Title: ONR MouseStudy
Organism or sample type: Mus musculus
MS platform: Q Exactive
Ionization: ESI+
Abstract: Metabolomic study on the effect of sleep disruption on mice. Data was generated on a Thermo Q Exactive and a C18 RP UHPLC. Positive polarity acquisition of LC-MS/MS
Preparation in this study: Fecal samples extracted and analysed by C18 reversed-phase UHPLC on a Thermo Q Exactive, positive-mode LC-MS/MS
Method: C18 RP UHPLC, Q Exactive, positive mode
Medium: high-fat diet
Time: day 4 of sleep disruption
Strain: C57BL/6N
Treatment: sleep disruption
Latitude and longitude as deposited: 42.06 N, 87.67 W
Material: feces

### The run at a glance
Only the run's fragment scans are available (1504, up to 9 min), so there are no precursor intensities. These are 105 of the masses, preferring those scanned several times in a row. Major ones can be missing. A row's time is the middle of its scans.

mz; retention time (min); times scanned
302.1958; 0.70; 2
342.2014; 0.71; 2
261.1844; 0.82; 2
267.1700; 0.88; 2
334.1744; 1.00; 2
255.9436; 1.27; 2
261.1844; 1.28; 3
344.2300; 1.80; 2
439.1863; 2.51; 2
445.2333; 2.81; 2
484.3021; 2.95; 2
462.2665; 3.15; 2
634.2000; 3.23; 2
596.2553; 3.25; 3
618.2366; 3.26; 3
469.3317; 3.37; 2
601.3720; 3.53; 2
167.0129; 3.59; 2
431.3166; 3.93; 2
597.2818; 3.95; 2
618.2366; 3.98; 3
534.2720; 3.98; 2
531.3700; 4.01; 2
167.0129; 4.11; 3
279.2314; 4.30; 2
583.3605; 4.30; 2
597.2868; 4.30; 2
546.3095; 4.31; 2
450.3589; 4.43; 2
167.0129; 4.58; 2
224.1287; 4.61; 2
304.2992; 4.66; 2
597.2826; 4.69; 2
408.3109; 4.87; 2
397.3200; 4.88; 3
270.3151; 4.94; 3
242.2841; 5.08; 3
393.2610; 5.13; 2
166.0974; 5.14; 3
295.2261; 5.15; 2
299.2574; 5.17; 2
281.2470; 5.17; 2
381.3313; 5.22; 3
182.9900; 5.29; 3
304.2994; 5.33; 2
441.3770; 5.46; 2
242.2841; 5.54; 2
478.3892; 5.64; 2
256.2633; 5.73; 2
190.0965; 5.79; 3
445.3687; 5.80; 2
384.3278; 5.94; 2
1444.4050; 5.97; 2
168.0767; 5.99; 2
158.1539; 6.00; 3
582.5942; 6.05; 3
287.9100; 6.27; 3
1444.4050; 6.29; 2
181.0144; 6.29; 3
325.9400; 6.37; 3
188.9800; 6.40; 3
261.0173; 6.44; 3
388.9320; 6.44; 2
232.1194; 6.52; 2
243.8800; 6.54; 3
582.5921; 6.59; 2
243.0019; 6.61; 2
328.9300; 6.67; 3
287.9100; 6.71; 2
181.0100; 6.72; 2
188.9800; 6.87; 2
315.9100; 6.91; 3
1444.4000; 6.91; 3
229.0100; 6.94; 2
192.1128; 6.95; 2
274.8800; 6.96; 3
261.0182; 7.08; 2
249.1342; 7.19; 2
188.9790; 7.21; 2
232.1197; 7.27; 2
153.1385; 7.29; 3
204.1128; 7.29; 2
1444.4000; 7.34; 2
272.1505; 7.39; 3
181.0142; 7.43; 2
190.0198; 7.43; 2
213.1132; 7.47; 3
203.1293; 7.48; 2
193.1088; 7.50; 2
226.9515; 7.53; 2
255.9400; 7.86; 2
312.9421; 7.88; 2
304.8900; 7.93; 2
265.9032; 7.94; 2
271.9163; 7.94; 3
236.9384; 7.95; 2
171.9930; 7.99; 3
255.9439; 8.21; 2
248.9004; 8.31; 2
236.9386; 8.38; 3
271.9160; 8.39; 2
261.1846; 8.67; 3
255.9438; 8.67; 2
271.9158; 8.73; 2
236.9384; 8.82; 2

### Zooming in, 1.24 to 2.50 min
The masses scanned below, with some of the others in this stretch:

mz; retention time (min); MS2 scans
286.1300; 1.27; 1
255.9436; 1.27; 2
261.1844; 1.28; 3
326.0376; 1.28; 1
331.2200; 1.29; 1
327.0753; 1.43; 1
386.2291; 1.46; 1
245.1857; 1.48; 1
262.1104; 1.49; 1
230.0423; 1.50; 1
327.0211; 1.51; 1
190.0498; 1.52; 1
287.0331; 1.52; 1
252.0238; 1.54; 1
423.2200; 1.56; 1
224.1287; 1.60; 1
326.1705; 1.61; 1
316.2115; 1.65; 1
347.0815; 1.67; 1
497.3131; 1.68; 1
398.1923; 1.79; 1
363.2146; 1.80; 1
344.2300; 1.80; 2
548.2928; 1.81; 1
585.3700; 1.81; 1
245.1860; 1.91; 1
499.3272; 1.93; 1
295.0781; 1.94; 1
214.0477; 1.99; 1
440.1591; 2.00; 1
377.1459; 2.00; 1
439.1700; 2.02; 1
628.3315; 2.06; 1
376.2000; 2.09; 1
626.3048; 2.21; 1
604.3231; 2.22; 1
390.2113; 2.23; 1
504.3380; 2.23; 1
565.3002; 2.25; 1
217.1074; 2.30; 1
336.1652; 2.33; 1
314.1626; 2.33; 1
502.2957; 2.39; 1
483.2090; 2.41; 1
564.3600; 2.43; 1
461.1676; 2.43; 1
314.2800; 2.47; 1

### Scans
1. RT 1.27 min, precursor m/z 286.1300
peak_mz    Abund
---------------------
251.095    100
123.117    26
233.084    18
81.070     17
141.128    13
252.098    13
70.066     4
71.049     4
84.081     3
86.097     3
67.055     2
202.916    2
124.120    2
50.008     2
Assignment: Tentative composition C10H24NO6S+.

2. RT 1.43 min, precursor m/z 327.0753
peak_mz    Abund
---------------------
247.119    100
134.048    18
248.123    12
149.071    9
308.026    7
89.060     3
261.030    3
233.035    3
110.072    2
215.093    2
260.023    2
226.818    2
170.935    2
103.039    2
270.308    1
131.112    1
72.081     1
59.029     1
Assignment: Mass differences fit SO3 to 247.119. Tentative composition C12H15N4O5S+.

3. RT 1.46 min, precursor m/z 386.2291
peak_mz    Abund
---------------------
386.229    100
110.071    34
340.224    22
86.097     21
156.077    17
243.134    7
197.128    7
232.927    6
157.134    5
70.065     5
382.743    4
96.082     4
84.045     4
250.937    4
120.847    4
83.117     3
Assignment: Mass differences fit CH2O2 to 340.224. Tentative composition C18H32N3O6+.

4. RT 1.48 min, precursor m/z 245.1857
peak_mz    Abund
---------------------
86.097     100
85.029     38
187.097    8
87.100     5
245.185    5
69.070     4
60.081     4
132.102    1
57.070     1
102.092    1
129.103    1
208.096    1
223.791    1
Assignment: [M+H]+ of C12H24N2O3; a weak lead is Leucylleucine, CC(C)CC(N)C(=O)NC(CC(C)C)C(=O)O or something close to it. Likely class: Carboxylic acids and derivatives.

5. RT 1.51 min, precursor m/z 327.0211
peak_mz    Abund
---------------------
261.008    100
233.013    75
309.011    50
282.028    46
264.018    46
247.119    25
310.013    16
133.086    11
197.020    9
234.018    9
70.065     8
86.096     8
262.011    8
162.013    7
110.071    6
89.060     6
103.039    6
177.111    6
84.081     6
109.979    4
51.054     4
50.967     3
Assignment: Mass differences fit H2O to 309.011. [M+H]+ of C11H10N4O4S2; best candidate, uncertain: Hirudonucleodisulfide b, CSc1c(C(O)CO)sc2nc3[nH]c(=O)[nH]c(=O)c3nc12.
Chance of each structure for C11H10N4O4S2 [M+H]+: Hirudonucleodisulfide b, CSc1c(C(O)CO)sc2nc3[nH]c(=O)[nH]c(=O)c3nc12 (56%); other (44%)

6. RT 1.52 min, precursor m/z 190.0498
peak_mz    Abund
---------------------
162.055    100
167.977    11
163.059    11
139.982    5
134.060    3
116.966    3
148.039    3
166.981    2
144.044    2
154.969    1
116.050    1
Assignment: Mass differences fit CO to 162.055. [M+H]+ of C10H7NO3; best candidate, uncertain: Kynurenic acid, O=C(O)c1cc(=O)c2ccccc2[nH]1.
Chance of each structure for C10H7NO3 [M+H]+: Kynurenic acid, O=C(O)c1cc(=O)c2ccccc2[nH]1 (68%); other (32%)

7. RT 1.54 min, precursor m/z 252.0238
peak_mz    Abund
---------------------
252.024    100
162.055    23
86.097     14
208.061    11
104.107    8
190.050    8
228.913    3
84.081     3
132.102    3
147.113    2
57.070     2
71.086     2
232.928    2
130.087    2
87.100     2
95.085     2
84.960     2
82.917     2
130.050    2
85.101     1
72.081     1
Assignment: Formula: undetermined. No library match.

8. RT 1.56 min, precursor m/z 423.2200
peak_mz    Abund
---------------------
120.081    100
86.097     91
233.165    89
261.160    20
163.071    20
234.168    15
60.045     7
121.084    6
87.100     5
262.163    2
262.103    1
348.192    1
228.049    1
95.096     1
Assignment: C20H31N4O6+; most likely C20H30N4O6 as [M+H]+. No structure assigned.

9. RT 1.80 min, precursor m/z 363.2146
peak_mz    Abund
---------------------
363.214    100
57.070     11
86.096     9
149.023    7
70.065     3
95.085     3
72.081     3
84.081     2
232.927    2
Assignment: Small ions: 95.085 C7H11+, 86.096 C5H12N+, 72.081 C4H10N+, 70.065 C4H8N+, 57.070 C4H9+. Formula: undetermined. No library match.

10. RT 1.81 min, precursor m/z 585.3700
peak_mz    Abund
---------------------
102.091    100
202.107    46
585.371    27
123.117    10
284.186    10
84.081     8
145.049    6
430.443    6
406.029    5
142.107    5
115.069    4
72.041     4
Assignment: Tentative composition C30H53N2O9+.
Chance of each structure for C30H52N2O9 [M+H]+: CC1(C)CC(OC(=O)CCC(=O)OC2CC(C)(C)N(CCOC(=O)CCC(=O)O)C(C)(C)C2)CC(C)(C)N1CCO (in silico) (10%); other (90%)

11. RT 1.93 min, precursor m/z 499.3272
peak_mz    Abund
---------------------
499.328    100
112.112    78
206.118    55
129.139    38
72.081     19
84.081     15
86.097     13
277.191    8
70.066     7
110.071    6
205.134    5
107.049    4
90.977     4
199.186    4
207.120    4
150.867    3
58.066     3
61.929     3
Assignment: [M+H]+ of C28H42N4O4; a weak lead is O=C(CCc1ccccc1O)NCCCNCCCCNCCCNC(=O)CCc1ccccc1O or something close to it.
Chance of each structure for C28H42N4O4 [M+H]+: O=C(CCc1ccccc1O)NCCCNCCCCNCCCNC(=O)CCc1ccccc1O (17%); NCCCNCCCCN(CCCNC(=O)CCc1ccc(O)cc1)C(=O)CCc1ccc(O)cc1 (in silico) (7%); O=C(CCc1ccc(O)cc1)NCCCNCCCCNCCCNC(=O)CCc1ccc(O)cc1 (4%); other (72%)

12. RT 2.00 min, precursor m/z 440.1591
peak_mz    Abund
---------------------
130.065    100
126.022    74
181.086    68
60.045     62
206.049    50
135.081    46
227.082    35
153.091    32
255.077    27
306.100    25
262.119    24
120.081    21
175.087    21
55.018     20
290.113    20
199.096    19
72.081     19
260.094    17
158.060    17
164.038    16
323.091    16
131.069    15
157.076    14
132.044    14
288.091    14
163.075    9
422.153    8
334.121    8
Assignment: Mass differences fit C6H12O6 to 260.094. Small ions: 130.065 C9H8N+, 120.081 C8H10N+, 72.081 C4H10N+, 60.045 C2H6NO+, 55.018 C3H3O+. Formula: undetermined. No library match.

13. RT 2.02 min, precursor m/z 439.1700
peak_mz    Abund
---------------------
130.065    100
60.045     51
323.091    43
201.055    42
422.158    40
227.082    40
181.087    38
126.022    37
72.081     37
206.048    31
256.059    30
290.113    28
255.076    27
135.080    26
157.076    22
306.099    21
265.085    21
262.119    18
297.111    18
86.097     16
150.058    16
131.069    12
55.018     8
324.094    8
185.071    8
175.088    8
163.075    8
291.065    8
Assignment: Small ions: 157.076 C10H9N2+, 130.065 C9H8N+, 86.097 C5H12N+, 72.081 C4H10N+, 60.045 C2H6NO+. Ranked ion formulas (unconfirmed): C24H27N2O4S+ 0.10. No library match.

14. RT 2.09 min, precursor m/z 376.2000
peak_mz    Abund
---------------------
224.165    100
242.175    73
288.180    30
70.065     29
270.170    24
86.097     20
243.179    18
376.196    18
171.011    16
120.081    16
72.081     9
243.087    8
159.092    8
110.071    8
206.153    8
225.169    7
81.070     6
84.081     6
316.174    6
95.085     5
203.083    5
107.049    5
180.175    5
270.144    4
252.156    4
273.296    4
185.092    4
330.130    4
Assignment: Small ions: 159.092 C10H11N2+, 120.081 C8H10N+, 86.097 C5H12N+, 72.081 C4H10N+, 70.065 C4H8N+. Formula: undetermined. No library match.

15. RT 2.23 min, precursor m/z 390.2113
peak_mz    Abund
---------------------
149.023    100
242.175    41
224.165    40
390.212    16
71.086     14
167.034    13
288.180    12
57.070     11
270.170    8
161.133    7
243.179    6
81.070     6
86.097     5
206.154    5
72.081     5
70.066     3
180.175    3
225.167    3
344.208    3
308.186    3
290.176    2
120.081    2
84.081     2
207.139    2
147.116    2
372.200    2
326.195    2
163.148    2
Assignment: Small ions: 161.133 C12H17+, 86.097 C5H12N+, 81.070 C6H9+, 71.086 C5H11+, 57.070 C4H9+. Formula: undetermined. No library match.

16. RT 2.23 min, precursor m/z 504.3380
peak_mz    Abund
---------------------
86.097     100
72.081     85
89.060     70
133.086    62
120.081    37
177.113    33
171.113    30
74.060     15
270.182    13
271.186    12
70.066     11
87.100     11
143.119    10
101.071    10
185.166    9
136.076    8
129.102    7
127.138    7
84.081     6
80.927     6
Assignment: The ion is C22H50NO11+. This scan alone may not settle the call.

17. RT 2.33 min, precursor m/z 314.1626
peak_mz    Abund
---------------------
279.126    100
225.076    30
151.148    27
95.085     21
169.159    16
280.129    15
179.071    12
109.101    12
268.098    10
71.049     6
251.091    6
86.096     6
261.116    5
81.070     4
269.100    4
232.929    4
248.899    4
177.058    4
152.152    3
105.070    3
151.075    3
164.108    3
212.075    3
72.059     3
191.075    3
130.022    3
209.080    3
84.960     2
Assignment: Mass differences fit H2O + NH3 to 279.126. Small ions: 151.148 C11H19+, 109.101 C8H13+, 95.085 C7H11+, 86.096 C5H12N+. Formula: undetermined. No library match.

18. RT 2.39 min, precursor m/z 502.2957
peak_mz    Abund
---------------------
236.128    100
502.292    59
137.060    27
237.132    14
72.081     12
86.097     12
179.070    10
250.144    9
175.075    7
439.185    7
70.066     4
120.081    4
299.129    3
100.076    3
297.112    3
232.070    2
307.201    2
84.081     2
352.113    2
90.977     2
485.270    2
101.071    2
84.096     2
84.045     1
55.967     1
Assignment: Small ions: 86.097 C5H12N+, 72.081 C4H10N+. Ranked ion formulas (unconfirmed): C24H44N3O6S+ 0.24. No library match.

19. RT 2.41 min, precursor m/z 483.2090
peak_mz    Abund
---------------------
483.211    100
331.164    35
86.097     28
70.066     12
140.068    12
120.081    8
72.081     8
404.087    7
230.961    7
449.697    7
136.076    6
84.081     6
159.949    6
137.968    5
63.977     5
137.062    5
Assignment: Small ions: 136.076 C8H10NO+, 120.081 C8H10N+, 86.097 C5H12N+, 72.081 C4H10N+, 70.066 C4H8N+. Formula: undetermined. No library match.

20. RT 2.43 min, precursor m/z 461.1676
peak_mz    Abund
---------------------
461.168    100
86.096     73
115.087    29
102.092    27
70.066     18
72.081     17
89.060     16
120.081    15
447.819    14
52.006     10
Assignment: C24H26N2NaO6+; most likely C24H26N2O6 as [M+Na]+. No structure assigned. Another ion of the same compound would help confirm this.

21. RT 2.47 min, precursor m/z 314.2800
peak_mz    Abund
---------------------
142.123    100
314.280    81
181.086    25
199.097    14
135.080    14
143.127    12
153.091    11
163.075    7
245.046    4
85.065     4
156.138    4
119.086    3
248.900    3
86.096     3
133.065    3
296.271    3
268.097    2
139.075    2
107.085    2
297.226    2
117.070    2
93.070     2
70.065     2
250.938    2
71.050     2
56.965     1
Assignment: Ranked ion formulas (unconfirmed): C17H36N3O2+ 0.61. Top candidate: [M+H]+ of C17H35N3O2. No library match.

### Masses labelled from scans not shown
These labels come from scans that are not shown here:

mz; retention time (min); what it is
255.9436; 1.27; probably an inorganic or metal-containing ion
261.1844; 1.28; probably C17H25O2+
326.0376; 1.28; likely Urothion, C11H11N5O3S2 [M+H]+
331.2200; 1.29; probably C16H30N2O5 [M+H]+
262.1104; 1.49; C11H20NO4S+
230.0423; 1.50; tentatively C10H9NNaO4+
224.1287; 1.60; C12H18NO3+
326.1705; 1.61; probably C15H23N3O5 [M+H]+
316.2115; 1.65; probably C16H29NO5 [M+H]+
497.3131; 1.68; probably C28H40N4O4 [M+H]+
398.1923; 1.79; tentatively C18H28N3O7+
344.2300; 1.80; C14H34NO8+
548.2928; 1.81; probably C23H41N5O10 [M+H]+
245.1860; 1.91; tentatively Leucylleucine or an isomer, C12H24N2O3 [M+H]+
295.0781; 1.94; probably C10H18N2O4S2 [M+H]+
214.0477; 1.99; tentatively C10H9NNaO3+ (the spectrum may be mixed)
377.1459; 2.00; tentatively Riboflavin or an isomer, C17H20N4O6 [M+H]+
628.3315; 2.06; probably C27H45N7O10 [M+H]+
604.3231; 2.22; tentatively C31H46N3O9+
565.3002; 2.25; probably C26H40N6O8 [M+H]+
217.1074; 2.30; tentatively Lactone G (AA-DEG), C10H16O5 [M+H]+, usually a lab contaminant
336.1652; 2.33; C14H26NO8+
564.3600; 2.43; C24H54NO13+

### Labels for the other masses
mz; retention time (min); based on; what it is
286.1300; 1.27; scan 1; tentatively C10H24NO6S+
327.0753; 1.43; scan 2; tentatively C12H15N4O5S+
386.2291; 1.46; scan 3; tentatively C18H32N3O6+
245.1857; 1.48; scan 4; tentatively Leucylleucine or an isomer, C12H24N2O3 [M+H]+
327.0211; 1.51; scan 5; tentatively Hirudonucleodisulfide b, C11H10N4O4S2 [M+H]+
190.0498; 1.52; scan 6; tentatively Kynurenic acid, C10H7NO3 [M+H]+
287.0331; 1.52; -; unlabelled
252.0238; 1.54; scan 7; unlabelled
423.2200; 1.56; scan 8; probably C20H30N4O6 [M+H]+
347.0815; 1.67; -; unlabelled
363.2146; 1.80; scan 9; unlabelled
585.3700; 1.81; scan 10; tentatively C30H53N2O9+
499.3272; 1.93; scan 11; tentatively O=C(CCc1ccccc1O)NCCCNCCCCNCCCNC(=O)CCc1ccccc1O or an isomer, C28H42N4O4 [M+H]+
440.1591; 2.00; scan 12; unlabelled
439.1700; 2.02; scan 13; unlabelled
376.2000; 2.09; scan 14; unlabelled
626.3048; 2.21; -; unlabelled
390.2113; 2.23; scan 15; unlabelled
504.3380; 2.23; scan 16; probably C22H50NO11+
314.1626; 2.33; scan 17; unlabelled
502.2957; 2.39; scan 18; unlabelled
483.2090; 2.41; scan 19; unlabelled
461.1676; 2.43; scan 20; probably C24H26N2O6 [M+Na]+
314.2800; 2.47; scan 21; unlabelled